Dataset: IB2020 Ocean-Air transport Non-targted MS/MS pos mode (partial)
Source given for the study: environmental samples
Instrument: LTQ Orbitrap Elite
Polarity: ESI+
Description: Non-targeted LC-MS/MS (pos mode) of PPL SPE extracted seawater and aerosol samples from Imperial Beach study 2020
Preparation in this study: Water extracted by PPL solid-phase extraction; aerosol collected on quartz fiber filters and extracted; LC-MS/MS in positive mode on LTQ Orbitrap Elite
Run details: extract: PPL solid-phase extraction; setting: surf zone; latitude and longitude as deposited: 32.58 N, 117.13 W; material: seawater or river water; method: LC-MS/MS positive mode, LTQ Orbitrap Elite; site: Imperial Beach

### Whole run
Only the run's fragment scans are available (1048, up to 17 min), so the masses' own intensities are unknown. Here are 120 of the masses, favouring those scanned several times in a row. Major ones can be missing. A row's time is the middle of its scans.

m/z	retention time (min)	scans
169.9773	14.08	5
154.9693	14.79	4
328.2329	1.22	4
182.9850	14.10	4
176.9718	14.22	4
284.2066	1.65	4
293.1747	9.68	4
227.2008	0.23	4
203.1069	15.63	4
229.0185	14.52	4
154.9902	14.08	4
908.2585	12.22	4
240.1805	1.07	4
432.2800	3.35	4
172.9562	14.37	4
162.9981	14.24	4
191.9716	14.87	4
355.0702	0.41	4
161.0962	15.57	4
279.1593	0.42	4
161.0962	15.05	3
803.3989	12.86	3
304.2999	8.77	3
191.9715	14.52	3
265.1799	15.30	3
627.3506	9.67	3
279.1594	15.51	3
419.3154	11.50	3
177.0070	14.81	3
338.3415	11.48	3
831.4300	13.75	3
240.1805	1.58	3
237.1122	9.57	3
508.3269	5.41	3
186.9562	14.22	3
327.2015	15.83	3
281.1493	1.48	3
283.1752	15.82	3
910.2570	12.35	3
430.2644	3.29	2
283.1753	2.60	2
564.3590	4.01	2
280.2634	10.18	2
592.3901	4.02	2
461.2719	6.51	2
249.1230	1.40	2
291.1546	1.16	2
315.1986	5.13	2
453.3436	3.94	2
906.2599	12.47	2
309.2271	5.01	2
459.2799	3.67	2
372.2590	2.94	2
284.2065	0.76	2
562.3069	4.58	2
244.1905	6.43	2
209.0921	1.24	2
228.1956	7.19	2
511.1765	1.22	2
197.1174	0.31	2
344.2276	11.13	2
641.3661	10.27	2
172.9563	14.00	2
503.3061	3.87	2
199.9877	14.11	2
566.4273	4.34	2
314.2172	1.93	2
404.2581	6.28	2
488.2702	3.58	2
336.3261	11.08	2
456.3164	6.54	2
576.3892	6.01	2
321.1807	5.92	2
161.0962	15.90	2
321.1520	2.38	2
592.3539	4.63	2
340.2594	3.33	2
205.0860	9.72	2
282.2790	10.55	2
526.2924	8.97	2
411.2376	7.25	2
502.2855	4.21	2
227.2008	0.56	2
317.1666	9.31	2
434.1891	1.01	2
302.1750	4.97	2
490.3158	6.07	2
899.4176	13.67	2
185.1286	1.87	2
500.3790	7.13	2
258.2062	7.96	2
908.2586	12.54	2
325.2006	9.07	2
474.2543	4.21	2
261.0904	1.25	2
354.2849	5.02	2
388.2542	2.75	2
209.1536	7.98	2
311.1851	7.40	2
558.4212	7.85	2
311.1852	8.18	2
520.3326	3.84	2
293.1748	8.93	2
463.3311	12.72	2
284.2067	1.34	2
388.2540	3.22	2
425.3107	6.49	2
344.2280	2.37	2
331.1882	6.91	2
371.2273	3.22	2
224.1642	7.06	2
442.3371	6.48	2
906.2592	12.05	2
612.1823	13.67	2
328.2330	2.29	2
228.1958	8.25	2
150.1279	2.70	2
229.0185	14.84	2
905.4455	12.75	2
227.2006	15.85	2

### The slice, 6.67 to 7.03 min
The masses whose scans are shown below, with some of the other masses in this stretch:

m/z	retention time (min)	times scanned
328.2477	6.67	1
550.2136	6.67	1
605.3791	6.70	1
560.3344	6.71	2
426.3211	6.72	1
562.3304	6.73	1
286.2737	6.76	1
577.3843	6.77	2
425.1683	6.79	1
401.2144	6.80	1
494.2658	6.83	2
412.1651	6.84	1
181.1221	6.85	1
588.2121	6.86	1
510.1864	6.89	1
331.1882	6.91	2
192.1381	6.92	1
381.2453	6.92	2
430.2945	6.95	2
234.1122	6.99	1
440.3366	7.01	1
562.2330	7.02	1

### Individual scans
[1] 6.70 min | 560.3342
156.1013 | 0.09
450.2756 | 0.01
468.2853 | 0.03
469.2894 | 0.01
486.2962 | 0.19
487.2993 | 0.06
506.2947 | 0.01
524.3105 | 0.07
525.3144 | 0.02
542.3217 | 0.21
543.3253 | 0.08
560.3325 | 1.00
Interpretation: Neutral losses: H2O to 542.3217, 2 H2O to 524.3105. Small ions: 156.1013 C8H14NO2+.

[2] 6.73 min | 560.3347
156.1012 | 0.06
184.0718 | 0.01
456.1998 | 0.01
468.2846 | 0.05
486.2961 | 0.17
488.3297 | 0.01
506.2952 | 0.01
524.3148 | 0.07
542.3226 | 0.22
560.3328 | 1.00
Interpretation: Neutral losses: H2O to 542.3226. Small ions: 156.1012 C8H14NO2+.

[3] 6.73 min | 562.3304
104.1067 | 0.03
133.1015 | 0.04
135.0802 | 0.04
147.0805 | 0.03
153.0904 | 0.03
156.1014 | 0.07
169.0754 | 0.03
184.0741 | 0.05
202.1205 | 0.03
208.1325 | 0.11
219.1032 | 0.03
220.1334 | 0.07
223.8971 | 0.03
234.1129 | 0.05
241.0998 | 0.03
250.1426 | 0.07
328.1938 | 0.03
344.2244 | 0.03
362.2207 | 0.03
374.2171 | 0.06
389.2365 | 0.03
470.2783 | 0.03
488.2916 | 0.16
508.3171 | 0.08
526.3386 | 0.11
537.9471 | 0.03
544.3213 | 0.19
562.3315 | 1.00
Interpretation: Small ions: 156.1014 C8H14NO2+, 135.0802 C9H11O+, 104.1067 C5H14NO+.

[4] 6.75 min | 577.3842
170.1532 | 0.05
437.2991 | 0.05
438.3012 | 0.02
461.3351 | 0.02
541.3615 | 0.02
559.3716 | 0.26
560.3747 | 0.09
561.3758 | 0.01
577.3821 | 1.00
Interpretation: Tentative composition C32H53N2O7+.
Assigned peaks:
170.1532 C10H20NO+
437.2991 C24H41N2O5+
461.3351 C27H45N2O4+
541.3615 C32H49N2O5+ (2 H2O lost)
559.3716 C32H51N2O6+ (H2O lost)
577.3821 precursor

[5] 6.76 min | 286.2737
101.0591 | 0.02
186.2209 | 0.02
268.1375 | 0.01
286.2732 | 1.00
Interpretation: Likely formula C17H35NO2 ([M+H]+, ion C17H36NO2+).
Assigned peaks:
101.0591 C5H9O2+
186.2209 C12H28N+
286.2732 precursor

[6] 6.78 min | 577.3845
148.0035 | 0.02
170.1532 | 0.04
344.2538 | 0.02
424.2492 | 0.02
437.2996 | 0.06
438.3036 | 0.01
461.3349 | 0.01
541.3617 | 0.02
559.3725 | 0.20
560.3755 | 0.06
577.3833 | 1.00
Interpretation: Tentative composition C32H53N2O7+.
Assigned peaks:
170.1532 C10H20NO+
437.2996 C24H41N2O5+
461.3349 C27H45N2O4+
541.3617 C32H49N2O5+ (2 H2O lost)
559.3725 C32H51N2O6+ (H2O lost)
577.3833 precursor

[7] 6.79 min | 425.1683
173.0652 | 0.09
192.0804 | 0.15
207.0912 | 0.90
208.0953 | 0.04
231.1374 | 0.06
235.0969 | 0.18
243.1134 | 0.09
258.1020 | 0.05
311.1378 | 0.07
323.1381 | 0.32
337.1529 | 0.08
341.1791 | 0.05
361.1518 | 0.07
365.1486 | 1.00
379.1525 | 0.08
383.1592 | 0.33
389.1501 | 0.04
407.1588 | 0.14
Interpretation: Formula candidates: C21H26N2NaO6+, score 0.14.

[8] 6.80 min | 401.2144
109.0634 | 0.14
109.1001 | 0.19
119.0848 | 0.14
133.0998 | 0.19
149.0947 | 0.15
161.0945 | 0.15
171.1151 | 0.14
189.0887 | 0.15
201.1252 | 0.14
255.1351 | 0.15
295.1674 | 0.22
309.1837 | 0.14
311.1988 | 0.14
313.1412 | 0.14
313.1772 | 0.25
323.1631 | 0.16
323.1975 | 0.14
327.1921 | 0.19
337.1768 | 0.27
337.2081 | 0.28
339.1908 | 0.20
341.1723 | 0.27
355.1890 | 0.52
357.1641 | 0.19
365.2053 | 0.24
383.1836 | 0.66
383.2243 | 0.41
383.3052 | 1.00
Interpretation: Small ions: 119.0848 C9H11+.

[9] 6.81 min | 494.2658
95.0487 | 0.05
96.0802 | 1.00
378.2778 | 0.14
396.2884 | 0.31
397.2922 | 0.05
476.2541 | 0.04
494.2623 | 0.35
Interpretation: Neutral losses: H3PO4 to 396.2884. Formula candidates: C26H41NO6P+, score 0.87. Top candidate: [M+H]+ of C26H40NO6P. Assuming C26H41NO6P+: fragment formulas: 476.2541 C26H39NO5P+, 396.2884 C26H38NO2+, 96.0802 C6H10N+, 95.0487 C6H7O+.

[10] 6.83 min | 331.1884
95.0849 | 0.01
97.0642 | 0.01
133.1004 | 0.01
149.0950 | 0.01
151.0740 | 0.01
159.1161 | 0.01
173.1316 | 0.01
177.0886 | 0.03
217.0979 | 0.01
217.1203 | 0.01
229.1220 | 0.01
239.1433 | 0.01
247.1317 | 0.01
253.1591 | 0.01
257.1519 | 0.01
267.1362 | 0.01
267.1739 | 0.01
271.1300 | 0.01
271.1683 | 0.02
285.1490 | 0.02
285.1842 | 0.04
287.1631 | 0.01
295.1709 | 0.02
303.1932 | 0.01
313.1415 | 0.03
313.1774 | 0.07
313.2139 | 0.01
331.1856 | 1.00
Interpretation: Neutral losses: H2O to 313.1774, CO to 303.1932. Small ions: 173.1316 C13H17+, 159.1161 C12H15+, 133.1004 C10H13+, 97.0642 C6H9O+, 95.0849 C7H11+.

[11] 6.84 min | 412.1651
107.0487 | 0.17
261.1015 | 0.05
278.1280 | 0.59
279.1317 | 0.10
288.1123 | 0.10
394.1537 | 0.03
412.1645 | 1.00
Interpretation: Neutral formula C25H21N3O3 ([M+H]+); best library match Coelenteramide, SMILES C(c1ccccc1)c1nc(-c2ccc(O)cc2)cnc1NC(=O)Cc1ccc(O)cc1.
Assigned peaks:
107.0487 C7H7O+ hydroxybenzyl
261.1015 C17H13N2O+
278.1280 C17H16N3O+
288.1123 C18H14N3O+
394.1537 C25H20N3O2+ (H2O lost)
412.1645 precursor

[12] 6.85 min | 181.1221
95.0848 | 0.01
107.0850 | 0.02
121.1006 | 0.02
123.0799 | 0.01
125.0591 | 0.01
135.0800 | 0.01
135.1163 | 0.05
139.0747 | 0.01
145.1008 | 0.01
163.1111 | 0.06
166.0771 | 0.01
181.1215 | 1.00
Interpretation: [M+H]+ of Dihydroactinidiolide (C11H16O2); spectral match. CC1(C)CCCC2(C)OC(=O)C=C12.
Assigned peaks:
95.0848 C7H11+ (C4H6O2 lost)
107.0850 C8H11+ (C3H6O2 lost)
121.1006 C9H13+ (C2H4O2 lost)
123.0799 C8H11O+ (C3H6O lost)
125.0591 C7H9O2+ (C4H8 lost)
135.1163 C10H15+ (CH2O2 lost)
139.0747 C8H11O2+ (C3H6 lost)
145.1008 C11H13+ (2 H2O lost)
163.1111 C11H15O+ (H2O lost)
181.1215 precursor

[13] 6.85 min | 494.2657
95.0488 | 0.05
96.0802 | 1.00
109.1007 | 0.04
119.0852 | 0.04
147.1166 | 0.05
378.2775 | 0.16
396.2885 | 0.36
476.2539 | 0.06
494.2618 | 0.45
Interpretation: Neutral losses: H3PO4 to 396.2885. Small ions: 147.1166 C11H15+, 96.0802 C6H10N+, 95.0488 C6H7O+.

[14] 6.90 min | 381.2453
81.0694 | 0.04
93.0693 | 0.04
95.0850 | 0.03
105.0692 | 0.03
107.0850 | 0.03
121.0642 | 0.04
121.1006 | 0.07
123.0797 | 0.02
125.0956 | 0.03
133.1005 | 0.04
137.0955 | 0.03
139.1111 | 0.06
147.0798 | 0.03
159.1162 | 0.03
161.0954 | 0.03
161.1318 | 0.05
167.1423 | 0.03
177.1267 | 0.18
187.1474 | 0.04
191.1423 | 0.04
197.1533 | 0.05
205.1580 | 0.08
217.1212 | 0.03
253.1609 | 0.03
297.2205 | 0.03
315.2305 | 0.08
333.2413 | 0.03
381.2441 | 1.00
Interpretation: Neutral losses: CH4S to 333.2413. Formula candidates: C22H37O3S+, score 0.76. Assuming C22H37O3S+: fragment formulas: 333.2413 C21H33O3+, 315.2305 C21H31O2+, 297.2205 C21H29O+, 253.1609 C15H25OS+, 217.1212 C14H17O2+, 205.1580 C14H21O+, 197.1533 C12H21O2+, 191.1423 C13H19O+, 187.1474 C14H19+, 177.1267 C12H17O+, 167.1423 C11H19O+, 161.1318 C12H17+, 161.0954 C11H13O+, 159.1162 C12H15+, 147.0798 C10H11O+, 139.1111 C9H15O+, 137.0955 C9H13O+, 133.1005 C10H13+, 125.0956 C8H13O+, 123.0797 C8H11O+, 121.1006 C9H13+, 121.0642 C8H9O+, 107.0850 C8H11+, 105.0692 C8H9+, 95.0850 C7H11+, 93.0693 C7H9+, 81.0694 C6H9+.

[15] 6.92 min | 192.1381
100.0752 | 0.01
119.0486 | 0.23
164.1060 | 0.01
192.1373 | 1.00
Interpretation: Composition C12H18NO+; not identified further.
Assigned peaks:
100.0752 C5H10NO+ (C7H8 lost)
119.0486 C8H7O+ (C4H11N lost)
164.1060 C10H14NO+ (C2H4 lost)
192.1373 precursor

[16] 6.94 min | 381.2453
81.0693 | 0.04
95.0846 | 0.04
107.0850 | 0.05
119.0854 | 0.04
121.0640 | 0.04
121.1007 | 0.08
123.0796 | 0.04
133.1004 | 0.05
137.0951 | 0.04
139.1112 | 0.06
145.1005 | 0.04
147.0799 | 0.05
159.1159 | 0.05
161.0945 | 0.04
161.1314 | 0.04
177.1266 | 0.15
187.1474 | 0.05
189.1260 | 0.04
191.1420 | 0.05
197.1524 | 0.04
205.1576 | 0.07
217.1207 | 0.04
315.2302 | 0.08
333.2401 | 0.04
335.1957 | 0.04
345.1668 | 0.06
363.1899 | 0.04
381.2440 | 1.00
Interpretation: Neutral losses: CH4S to 333.2401. Small ions: 161.1314 C12H17+, 159.1159 C12H15+, 145.1005 C11H13+, 139.1112 C9H15O+, 133.1004 C10H13+, 123.0796 C8H11O+, 121.1007 C9H13+, 121.0640 C8H9O+, 119.0854 C9H11+, 107.0850 C8H11+, 95.0846 C7H11+, 81.0693 C6H9+. Formula candidates: C22H37O3S+, score 0.39.

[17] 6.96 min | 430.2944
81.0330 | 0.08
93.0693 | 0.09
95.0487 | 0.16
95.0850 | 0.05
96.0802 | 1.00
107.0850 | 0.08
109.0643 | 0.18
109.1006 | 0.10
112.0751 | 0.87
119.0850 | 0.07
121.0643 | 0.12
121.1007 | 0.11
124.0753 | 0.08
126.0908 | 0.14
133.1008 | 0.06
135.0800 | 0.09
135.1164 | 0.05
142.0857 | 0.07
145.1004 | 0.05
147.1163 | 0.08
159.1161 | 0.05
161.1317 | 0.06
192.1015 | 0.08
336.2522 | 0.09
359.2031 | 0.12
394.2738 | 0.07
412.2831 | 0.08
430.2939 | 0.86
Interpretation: Composition C26H40NO4+; not identified further.
Assigned peaks:
81.0330 C5H5O+
93.0693 C7H9+
95.0487 C6H7O+
95.0850 C7H11+
96.0802 C6H10N+
107.0850 C8H11+
109.0643 C7H9O+
109.1006 C8H13+
112.0751 C6H10NO+
119.0850 C9H11+
121.0643 C8H9O+
121.1007 C9H13+
124.0753 C7H10NO+
126.0908 C7H12NO+
133.1008 C10H13+
135.0800 C9H11O+
135.1164 C10H15+
142.0857 C7H12NO2+
145.1004 C11H13+
147.1163 C11H15+
159.1161 C12H15+
161.1317 C12H17+
192.1015 C11H14NO2+
336.2522 C20H34NO3+ (C6H6O lost)
394.2738 C26H36NO2+ (2 H2O lost)
412.2831 C26H38NO3+ (H2O lost)
430.2939 precursor

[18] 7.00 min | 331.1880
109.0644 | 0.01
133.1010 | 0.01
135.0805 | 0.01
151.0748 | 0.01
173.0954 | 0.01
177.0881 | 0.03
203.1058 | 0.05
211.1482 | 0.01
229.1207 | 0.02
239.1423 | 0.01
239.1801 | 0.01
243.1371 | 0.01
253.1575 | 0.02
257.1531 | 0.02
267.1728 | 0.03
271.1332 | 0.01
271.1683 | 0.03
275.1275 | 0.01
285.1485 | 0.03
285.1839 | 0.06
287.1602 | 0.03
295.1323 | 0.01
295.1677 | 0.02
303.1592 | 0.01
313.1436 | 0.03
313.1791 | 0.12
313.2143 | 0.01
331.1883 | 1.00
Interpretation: Tentative composition C18H28NaO4+. A better scan would help confirm this.

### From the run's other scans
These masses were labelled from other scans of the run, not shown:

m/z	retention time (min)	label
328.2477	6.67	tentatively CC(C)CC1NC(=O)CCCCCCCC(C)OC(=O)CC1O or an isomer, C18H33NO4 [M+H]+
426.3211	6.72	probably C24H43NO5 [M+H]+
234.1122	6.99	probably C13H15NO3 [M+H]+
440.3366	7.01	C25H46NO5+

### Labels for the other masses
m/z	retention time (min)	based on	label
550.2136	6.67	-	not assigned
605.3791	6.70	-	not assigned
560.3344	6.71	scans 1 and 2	not assigned
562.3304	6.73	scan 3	not assigned
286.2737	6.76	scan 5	probably C17H35NO2 [M+H]+
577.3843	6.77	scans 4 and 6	tentatively C32H53N2O7+
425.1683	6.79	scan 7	not assigned
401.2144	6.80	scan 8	not assigned
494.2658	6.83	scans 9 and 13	not assigned
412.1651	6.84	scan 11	putatively Coelenteramide, C25H21N3O3 [M+H]+
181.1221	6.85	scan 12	putatively Dihydroactinidiolide, C11H16O2 [M+H]+
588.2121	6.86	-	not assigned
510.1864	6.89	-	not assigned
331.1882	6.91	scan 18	tentatively C18H28NaO4+
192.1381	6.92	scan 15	C12H18NO+
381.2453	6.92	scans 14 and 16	not assigned
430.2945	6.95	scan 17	C26H40NO4+
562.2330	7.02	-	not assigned